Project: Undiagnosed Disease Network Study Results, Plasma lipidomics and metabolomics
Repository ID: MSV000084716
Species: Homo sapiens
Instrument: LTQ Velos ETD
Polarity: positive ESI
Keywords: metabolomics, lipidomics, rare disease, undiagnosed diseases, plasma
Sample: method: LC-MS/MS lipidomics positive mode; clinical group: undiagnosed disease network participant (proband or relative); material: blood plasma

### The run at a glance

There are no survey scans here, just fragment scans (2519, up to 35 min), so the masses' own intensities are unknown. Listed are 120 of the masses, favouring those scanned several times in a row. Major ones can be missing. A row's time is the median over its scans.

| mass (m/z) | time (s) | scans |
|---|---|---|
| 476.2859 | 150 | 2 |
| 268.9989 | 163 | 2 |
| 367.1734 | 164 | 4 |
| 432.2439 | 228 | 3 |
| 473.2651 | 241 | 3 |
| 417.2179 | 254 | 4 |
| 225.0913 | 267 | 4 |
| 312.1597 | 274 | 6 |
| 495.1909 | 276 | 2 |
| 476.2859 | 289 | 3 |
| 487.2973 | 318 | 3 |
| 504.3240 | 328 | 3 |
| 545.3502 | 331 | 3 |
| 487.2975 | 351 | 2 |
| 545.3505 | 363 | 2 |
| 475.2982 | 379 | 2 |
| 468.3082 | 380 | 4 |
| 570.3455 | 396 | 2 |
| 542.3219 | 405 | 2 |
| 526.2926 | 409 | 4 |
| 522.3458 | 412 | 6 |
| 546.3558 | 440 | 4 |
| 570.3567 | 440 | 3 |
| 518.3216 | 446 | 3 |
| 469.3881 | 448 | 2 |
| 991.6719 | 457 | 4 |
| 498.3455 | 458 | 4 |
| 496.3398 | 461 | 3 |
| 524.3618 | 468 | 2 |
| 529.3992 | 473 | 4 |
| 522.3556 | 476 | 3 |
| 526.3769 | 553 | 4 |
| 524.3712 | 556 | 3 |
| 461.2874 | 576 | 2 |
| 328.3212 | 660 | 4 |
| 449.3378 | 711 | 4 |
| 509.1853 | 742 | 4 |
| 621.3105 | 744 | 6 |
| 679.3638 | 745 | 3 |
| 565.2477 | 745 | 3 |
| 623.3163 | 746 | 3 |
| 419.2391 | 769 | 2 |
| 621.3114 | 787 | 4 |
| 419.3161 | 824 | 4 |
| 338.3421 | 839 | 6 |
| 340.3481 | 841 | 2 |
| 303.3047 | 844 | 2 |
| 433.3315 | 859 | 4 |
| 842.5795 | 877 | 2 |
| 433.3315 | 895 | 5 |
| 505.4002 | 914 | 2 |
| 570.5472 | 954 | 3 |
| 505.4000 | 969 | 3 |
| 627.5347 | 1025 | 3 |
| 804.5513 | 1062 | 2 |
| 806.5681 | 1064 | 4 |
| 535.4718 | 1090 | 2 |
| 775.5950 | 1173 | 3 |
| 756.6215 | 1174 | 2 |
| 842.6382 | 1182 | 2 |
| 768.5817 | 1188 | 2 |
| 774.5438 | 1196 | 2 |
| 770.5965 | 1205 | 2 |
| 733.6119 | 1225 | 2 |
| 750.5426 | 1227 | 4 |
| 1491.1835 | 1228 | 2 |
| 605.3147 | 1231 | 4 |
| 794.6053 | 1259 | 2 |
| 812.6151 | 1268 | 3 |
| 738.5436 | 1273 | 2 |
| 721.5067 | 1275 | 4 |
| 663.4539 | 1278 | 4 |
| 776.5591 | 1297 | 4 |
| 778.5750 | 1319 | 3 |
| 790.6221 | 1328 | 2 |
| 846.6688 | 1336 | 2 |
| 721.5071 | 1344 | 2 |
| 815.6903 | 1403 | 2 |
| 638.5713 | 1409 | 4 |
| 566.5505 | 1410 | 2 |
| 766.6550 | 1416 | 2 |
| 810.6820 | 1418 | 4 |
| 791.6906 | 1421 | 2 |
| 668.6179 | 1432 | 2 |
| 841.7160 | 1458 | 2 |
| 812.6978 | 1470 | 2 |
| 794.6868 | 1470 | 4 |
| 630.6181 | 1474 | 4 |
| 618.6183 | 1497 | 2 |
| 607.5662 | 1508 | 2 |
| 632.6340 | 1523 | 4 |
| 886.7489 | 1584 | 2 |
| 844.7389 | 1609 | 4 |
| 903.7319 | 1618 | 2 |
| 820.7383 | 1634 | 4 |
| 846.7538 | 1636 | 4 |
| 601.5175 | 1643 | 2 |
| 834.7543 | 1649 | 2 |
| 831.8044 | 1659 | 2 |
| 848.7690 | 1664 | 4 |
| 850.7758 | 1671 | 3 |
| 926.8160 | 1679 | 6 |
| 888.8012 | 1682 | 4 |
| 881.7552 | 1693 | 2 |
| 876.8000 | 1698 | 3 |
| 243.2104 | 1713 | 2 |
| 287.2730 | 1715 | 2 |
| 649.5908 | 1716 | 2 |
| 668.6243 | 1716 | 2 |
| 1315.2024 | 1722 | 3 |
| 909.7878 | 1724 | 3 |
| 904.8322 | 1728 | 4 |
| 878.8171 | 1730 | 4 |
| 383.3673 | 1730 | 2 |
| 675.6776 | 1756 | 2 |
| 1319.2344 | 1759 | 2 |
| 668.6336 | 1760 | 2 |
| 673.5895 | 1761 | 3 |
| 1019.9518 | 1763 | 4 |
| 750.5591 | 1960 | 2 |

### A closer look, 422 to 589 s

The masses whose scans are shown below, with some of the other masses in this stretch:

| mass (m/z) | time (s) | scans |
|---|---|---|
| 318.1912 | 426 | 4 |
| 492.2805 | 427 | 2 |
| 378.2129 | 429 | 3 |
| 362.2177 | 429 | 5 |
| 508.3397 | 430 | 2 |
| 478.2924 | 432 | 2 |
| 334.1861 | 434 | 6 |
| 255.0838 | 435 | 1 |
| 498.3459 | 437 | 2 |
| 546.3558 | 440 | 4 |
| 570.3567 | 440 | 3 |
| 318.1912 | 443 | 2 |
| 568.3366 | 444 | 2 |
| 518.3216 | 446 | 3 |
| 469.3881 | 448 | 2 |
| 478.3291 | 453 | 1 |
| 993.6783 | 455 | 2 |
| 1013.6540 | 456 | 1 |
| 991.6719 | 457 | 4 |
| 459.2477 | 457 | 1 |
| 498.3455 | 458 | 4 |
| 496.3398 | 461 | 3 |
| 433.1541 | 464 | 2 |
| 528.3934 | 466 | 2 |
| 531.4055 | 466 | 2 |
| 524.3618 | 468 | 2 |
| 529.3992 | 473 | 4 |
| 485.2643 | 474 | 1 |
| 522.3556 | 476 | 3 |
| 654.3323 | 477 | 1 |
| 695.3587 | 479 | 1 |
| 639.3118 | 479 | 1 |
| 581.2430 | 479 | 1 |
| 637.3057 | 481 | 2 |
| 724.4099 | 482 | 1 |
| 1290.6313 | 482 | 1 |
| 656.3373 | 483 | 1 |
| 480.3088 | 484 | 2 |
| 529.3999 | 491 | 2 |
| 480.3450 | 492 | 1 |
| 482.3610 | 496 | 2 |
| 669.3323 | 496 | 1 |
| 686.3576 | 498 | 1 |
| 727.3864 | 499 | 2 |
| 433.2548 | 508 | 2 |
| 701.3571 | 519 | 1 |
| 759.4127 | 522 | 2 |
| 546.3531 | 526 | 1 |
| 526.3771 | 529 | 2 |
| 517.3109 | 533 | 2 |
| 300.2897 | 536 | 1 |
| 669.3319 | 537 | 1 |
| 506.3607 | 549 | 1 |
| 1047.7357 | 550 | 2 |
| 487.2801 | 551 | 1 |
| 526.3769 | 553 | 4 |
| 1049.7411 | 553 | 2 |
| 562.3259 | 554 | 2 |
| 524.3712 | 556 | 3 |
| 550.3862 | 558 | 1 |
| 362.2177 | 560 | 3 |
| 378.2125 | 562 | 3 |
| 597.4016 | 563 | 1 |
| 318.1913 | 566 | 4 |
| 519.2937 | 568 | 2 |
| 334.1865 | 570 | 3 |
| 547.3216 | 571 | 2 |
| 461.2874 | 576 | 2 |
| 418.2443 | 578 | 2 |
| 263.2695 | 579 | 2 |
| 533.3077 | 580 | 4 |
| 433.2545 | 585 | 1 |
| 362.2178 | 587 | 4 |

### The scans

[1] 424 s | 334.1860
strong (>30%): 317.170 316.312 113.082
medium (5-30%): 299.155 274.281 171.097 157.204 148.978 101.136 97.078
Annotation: Ion formula C15H28NO7+; adduct and structure open. This scan alone may not settle the call.

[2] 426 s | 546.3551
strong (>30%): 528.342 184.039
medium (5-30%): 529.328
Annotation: Best ion formula, uncertain: C28H53NO7P+. Estimated probability 0.88. Likely class: Glycerophospholipids. This scan alone may not settle the call.
Fragment ions: 184.039: C11H6NO2+; 529.328: C28H50O7P+ loss of NH3

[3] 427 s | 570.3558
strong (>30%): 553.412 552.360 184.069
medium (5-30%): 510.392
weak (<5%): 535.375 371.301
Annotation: Best ion formula, uncertain: C30H53NO7P+. Some main peaks are unassigned, so the spectrum may be mixed.

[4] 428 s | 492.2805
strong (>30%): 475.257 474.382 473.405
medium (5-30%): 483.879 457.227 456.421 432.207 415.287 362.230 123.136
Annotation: Ion formula C23H42NO10+; adduct and structure open. This scan alone may not settle the call.

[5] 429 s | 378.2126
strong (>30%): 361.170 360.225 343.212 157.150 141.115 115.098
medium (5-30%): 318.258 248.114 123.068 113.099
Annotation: Best ion formula, uncertain: C17H32NO8+. This scan alone may not settle the call.

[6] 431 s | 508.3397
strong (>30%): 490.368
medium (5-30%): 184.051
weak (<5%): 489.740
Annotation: Best ion formula, uncertain: C25H51NO7P+. This scan alone may not settle the call. Some main peaks are unassigned, so the spectrum may be mixed.

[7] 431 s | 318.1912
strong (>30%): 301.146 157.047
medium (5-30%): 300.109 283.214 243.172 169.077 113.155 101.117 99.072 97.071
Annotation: Ion formula C15H28NO6+; adduct and structure open. This scan alone may not settle the call. Some main peaks are unassigned, so the spectrum may be mixed.

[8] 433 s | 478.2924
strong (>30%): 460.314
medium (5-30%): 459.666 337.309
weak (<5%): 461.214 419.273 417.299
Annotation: Ion formula C23H45NO7P+; adduct and structure open. This scan alone may not settle the call.

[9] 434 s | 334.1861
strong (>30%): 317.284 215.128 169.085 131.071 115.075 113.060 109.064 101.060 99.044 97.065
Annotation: Ion C15H28NO7+, likely [M+NH4]+ of C15H24O7; structure open. This scan alone may not settle the call. Estimated probability 0.72.
Fragment ions: 97.065: C6H9O+; 99.044: C5H7O2+; 101.060: C5H9O2+; 109.064: C7H9O+; 113.060: C6H9O2+; 115.075: C6H11O2+; 131.071: C6H11O3+; 169.085: C9H13O3+ loss of C6H15NO4; 215.128: C11H19O4+ loss of C4H9NO3

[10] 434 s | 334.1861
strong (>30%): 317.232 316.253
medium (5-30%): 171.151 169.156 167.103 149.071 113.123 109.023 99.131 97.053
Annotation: Ion formula C15H28NO7+; adduct and structure open. This scan alone may not settle the call.

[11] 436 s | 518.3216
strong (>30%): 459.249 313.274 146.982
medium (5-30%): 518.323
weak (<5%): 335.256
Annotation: A weak lead: LPC 16:0, C24H50NO7P, [M+Na]+. Estimated probability 0.64.
Fragment ions: 146.982: C2H5NaO4P+; 313.274: C19H37O3+; 459.249: C21H41NaO7P+ loss of C3H9N; 518.323: precursor

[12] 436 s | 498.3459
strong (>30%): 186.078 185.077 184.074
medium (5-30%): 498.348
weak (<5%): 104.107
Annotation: Ion formula C24H51NO7P+; adduct and structure open. Estimated probability 0.91. Likely class: Glycerophospholipids. What was isolated is the M+2 isotope of that ion.

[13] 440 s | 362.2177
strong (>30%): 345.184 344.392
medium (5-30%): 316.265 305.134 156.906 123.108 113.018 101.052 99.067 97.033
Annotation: Best ion formula, uncertain: C17H32NO7+. This scan alone may not settle the call.

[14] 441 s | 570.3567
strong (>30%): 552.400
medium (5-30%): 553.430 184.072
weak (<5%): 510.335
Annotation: Best ion formula, uncertain: C30H53NO7P+. This scan alone may not settle the call. Some main peaks are unassigned, so the spectrum may be mixed.

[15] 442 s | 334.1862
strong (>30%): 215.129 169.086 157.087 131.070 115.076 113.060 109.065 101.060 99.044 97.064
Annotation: Ion C15H28NO7+, likely [M+NH4]+ of C15H24O7; structure open. This scan alone may not settle the call. Estimated probability 0.75.
Fragment ions: 97.064: C6H9O+; 99.044: C5H7O2+; 101.060: C5H9O2+; 109.065: C7H9O+; 113.060: C6H9O2+; 115.076: C6H11O2+; 131.070: C6H11O3+; 157.087: C8H13O3+ loss of C7H15NO4; 169.086: C9H13O3+ loss of C6H15NO4

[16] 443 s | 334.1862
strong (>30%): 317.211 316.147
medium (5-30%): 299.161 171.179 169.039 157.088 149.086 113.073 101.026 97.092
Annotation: Ion formula C15H28NO7+; adduct and structure open. This scan alone may not settle the call.

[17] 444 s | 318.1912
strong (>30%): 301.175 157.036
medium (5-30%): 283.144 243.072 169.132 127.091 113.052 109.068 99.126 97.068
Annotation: Ion formula C15H28NO6+; adduct and structure open. This scan alone may not settle the call.

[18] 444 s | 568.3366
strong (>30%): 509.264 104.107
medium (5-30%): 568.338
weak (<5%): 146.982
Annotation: Ion C28H52NNaO7P+, likely [M+Na]+ of C28H52NO7P; structure open. Estimated probability 0.92. Likely class: Glycerophospholipids.
Fragment ions: 104.107: C5H14NO+; 146.982: C2H5NaO4P+; 509.264: C25H43NaO7P+ loss of C3H9N; 568.338: precursor

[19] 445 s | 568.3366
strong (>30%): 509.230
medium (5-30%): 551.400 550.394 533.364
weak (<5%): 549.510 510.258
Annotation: Ion formula C28H52NNaO7P+; adduct and structure open. This scan alone may not settle the call. Some main peaks are unassigned, so the spectrum may be mixed.

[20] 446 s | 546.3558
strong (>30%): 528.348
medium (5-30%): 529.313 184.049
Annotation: Elutes with scan 18, and the two masses fit one molecule, C28H52NO7P, as [M+Na]+ there and [M+H]+ here. That would make the ion C28H53NO7P+.

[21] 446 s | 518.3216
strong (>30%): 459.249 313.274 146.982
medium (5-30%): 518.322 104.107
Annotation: A weak lead: LPC 16:0, C24H50NO7P, [M+Na]+. Estimated probability 0.64.
Fragment ions: 104.107: C5H14NO+; 146.982: C2H5NaO4P+; 313.274: C19H37O3+; 459.249: C21H41NaO7P+ loss of C3H9N; 518.322: precursor

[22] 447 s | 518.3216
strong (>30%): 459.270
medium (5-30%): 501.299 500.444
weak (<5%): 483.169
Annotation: A weak lead: LPC 16:0, C24H50NO7P, [M+Na]+. This scan alone may not settle the call. Estimated probability 0.59.

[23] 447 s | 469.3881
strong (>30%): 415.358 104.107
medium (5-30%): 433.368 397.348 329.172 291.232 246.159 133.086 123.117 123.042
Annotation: Best ion formula, uncertain: C28H53O5+. Estimated probability 0.53.
Fragment ions: 123.117: C9H15+; 397.348: C28H45O+; 415.358: C28H47O2+ loss of 3 H2O; 433.368: C28H49O3+ loss of 2 H2O

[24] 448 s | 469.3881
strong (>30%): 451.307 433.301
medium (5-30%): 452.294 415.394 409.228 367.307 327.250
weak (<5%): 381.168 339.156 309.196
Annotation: Best ion formula, uncertain: C28H53O5+. This scan alone may not settle the call. Some main peaks are unassigned, so the spectrum may be mixed.

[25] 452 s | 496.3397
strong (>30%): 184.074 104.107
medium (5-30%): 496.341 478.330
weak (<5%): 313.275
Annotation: [M+H]+ of LPC 16:0, C24H50NO7P (rule-based lipid annotation). Branching and the place of the chain on the backbone are not determined.
Fragment ions: 104.107: C5H14NO+; 184.074: C5H15NO4P+; 478.330: C24H49NO6P+ loss of H2O; 496.341: precursor

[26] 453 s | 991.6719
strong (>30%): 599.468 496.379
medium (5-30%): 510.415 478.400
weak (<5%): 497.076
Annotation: Elutes with scan 25, and the two masses fit one molecule, C24H50NO7P, as [M+H]+ there and [2M+H]+ here. That would make the ion C48H101N2O14P2+.
Fragment ions: 478.400: C26H57NO4P+; 496.379: C32H50NO3+; 510.415: C30H56NO5+

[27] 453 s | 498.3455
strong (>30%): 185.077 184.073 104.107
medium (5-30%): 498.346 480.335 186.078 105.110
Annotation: Best ion formula, uncertain: C24H51NO7P+. What was isolated is the M+2 isotope of that ion. Estimated probability 0.75.

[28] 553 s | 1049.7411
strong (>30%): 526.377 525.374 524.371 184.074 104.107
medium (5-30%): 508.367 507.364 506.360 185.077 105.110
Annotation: Ion formula C52H109N2O14P2+; adduct and structure open. What was isolated is the M+2 isotope of that ion.

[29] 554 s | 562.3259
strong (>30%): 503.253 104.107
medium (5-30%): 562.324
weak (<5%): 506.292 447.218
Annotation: A weak lead: LPC 18:0, C26H54NO7P, [M+K]+. Estimated probability 0.69.
Fragment ions: 104.107: C5H14NO+; 503.253: C23H45KO7P+ loss of C3H9N; 562.324: precursor

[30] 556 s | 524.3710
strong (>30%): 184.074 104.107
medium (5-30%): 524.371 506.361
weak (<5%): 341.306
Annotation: Comes out with scan 29, and together they fit one molecule, C26H54NO7P, as [M+K]+ there and [M+H]+ here. Lipid: LPC 18:0 (C26H54NO7P, [M+H]+).
Fragment ions: 104.107: C5H14NO+; 184.074: C5H15NO4P+; 506.361: C26H53NO6P+ loss of H2O; 524.371: precursor

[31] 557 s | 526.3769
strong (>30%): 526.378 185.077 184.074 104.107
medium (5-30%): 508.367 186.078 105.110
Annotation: Ion formula C26H55NO7P+; adduct and structure open. Estimated probability 0.95. Likely class: Glycerophospholipids. What was isolated is the M+2 isotope of that ion.

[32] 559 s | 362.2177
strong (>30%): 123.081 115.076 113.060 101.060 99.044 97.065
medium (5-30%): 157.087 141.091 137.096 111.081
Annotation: Ion C17H32NO7+, likely [M+NH4]+ of C17H28O7; structure open. Estimated probability 0.79.
Fragment ions: 97.065: C6H9O+; 99.044: C5H7O2+; 101.060: C5H9O2+; 111.081: C7H11O+; 113.060: C6H9O2+; 115.076: C6H11O2+; 123.081: C8H11O+; 137.096: C9H13O+; 141.091: C8H13O2+; 157.087: C8H13O3+

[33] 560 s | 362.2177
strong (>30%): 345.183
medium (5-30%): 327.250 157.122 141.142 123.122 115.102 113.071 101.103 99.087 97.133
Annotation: Ion formula C17H32NO7+; adduct and structure open. This scan alone may not settle the call.

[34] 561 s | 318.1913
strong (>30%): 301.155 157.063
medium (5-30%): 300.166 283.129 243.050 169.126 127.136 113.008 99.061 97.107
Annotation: Ion formula C15H28NO6+; adduct and structure open. This scan alone may not settle the call.

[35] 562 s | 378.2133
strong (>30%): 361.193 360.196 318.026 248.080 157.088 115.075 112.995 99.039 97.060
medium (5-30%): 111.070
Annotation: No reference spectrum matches. Formula: undetermined. By mass alone: 115.075 C6H11O2+.

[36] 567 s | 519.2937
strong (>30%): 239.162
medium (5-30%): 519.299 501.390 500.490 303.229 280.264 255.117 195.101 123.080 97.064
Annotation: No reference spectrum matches. Formula: undetermined. By mass alone: 123.080 C8H11O+.

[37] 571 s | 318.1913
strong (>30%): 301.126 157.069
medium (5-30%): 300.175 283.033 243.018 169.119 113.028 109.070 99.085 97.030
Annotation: Ion formula C15H28NO6+; adduct and structure open. This scan alone may not settle the call. Some main peaks are unassigned, so the spectrum may be mixed.

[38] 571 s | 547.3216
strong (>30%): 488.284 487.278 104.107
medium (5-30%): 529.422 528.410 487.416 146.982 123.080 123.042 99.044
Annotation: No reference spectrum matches. Formula: undetermined. By mass alone: 104.107 C5H14NO+.

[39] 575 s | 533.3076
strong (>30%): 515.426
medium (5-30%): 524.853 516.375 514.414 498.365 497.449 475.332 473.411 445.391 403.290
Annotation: Best ion formula, uncertain: C28H46NaO8+. This scan alone may not settle the call.

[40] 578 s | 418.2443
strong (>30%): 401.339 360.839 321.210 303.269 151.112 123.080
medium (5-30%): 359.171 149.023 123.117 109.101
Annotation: Best ion formula, uncertain: C20H36NO8+. This scan alone may not settle the call.

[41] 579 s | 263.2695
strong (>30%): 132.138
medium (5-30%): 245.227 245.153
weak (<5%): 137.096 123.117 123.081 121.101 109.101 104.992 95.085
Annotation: Best ion formula, uncertain: C14H35N2O2+. Estimated probability 0.74.
Fragment ions: 95.085: C7H11+; 109.101: C8H13+; 132.138: C7H18NO+ loss of C7H17NO

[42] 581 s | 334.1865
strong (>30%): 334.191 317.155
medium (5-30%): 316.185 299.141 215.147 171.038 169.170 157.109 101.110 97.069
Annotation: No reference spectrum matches. Formula: undetermined. By mass alone: 169.170 C10H21N2+.

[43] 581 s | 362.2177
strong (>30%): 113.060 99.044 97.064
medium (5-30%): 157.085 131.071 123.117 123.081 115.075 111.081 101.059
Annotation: Ion C17H32NO7+, likely [M+NH4]+ of C17H28O7; structure open. Estimated probability 0.77.
Fragment ions: 97.064: C6H9O+; 99.044: C5H7O2+; 101.059: C5H9O2+; 111.081: C7H11O+; 113.060: C6H9O2+; 115.075: C6H11O2+; 123.081: C8H11O+; 123.117: C9H15+; 131.071: C6H11O3+; 157.085: C8H13O3+

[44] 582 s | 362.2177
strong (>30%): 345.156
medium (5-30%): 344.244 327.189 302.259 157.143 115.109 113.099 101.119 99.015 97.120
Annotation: Ion formula C17H32NO7+; adduct and structure open. This scan alone may not settle the call.

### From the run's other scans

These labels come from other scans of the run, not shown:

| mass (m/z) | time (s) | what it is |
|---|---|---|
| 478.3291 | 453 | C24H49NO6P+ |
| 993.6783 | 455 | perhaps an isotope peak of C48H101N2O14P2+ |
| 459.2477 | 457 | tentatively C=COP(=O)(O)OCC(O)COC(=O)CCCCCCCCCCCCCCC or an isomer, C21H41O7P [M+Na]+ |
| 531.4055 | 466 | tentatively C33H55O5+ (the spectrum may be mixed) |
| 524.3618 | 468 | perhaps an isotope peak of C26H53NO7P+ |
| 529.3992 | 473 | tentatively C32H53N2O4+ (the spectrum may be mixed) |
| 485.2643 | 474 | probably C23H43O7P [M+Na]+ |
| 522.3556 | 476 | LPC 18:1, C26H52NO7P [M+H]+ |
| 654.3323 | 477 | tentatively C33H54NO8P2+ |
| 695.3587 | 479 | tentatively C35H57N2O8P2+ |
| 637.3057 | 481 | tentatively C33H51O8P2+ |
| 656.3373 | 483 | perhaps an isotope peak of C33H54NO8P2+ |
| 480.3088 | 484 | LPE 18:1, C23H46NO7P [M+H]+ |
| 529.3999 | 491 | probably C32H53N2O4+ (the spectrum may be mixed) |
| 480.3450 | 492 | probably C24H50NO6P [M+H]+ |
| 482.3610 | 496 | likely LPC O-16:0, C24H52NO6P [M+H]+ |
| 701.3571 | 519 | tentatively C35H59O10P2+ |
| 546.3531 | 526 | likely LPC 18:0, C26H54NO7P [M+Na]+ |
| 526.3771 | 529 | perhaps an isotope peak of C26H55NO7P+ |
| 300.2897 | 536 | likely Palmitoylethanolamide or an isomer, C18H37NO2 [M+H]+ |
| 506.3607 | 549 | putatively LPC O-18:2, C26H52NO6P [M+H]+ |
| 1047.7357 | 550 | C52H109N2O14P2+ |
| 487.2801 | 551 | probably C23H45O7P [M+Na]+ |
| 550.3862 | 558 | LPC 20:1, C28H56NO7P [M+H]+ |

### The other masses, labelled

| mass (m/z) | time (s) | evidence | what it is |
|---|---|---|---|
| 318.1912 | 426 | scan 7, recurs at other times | probably C15H28NO6+ (the spectrum may be mixed) (perhaps background, or a peak's tail) |
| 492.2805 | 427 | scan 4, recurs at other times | probably C23H42NO10+ (perhaps background, or a peak's tail) |
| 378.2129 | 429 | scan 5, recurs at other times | tentatively C17H32NO8+ (perhaps background, or a peak's tail) |
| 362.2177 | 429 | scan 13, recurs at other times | tentatively C17H32NO7+ (perhaps background, or a peak's tail) |
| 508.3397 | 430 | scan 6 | tentatively C25H51NO7P+ (the spectrum may be mixed) |
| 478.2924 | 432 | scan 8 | probably C23H45NO7P+ |
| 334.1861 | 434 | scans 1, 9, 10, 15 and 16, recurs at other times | probably C15H24O7 [M+NH4]+ (perhaps background, or a peak's tail) |
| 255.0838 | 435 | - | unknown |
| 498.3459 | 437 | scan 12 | perhaps an isotope peak of C24H51NO7P+ |
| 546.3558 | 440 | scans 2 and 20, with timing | probably [M+H]+ of the molecule that gives 568.3366 (C28H52NO7P) |
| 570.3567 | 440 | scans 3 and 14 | tentatively C30H53NO7P+ (the spectrum may be mixed) |
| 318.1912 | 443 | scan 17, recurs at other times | probably C15H28NO6+ (perhaps background, or a peak's tail) |
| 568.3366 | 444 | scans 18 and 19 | probably C28H52NO7P [M+Na]+ |
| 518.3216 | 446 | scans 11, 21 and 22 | tentatively LPC 16:0, C24H50NO7P [M+Na]+ |
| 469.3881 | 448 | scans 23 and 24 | tentatively C28H53O5+ |
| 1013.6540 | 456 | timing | probably [2M+Na]+ of the molecule that gives 496.3398 (LPC 16:0) |
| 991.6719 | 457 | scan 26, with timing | probably [2M+H]+ of the molecule that gives 496.3398 (LPC 16:0) |
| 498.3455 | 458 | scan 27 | perhaps an isotope peak of C24H51NO7P+ |
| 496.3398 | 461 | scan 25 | LPC 16:0, C24H50NO7P [M+H]+ |
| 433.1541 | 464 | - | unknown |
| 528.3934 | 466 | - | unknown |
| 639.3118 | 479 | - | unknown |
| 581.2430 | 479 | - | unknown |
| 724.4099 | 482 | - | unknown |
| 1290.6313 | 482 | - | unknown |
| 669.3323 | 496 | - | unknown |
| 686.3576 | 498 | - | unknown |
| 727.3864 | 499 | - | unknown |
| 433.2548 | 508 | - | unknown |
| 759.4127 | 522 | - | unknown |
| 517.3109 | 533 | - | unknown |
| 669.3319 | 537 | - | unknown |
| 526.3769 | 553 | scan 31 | perhaps an isotope peak of C26H55NO7P+ |
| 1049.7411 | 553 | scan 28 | perhaps an isotope peak of C52H109N2O14P2+ |
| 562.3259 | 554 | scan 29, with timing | probably [M+K]+ of the molecule that gives 524.3712 (LPC 18:0) |
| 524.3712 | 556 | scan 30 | LPC 18:0, C26H54NO7P [M+H]+ |
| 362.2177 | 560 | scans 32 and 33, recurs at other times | probably C17H28O7 [M+NH4]+ (perhaps background, or a peak's tail) |
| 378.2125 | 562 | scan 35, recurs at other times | unknown (perhaps background, or a peak's tail) |
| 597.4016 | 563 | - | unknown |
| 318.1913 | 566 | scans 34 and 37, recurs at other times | probably C15H28NO6+ (perhaps background, or a peak's tail) |
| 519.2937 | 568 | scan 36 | unknown |
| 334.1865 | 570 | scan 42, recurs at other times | unknown (perhaps background, or a peak's tail) |
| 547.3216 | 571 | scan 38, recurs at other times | unknown (perhaps background, or a peak's tail) |
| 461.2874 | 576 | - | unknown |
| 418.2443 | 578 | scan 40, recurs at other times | tentatively C20H36NO8+ (perhaps background, or a peak's tail) |
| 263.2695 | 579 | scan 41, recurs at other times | tentatively C14H35N2O2+ (perhaps background, or a peak's tail) |
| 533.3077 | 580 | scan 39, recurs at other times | tentatively C28H46NaO8+ (perhaps background, or a peak's tail) |
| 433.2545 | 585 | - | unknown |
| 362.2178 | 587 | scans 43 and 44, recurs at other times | probably C17H28O7 [M+NH4]+ (perhaps background, or a peak's tail) |

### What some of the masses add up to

- At 444 s, 2 masses probably come from one molecule, C28H52NO7P: 568.3366 [M+Na]+ and 546.3558 [M+H]+.
- At 461 s, 3 masses probably come from one molecule, LPC 16:0 (C24H50NO7P): 496.3398 [M+H]+, 991.6719 [2M+H]+ and 1013.6540 [2M+Na]+.
- At 556 s, 2 masses probably come from one molecule, LPC 18:0 (C26H54NO7P): 524.3712 [M+H]+ and 562.3259 [M+K]+.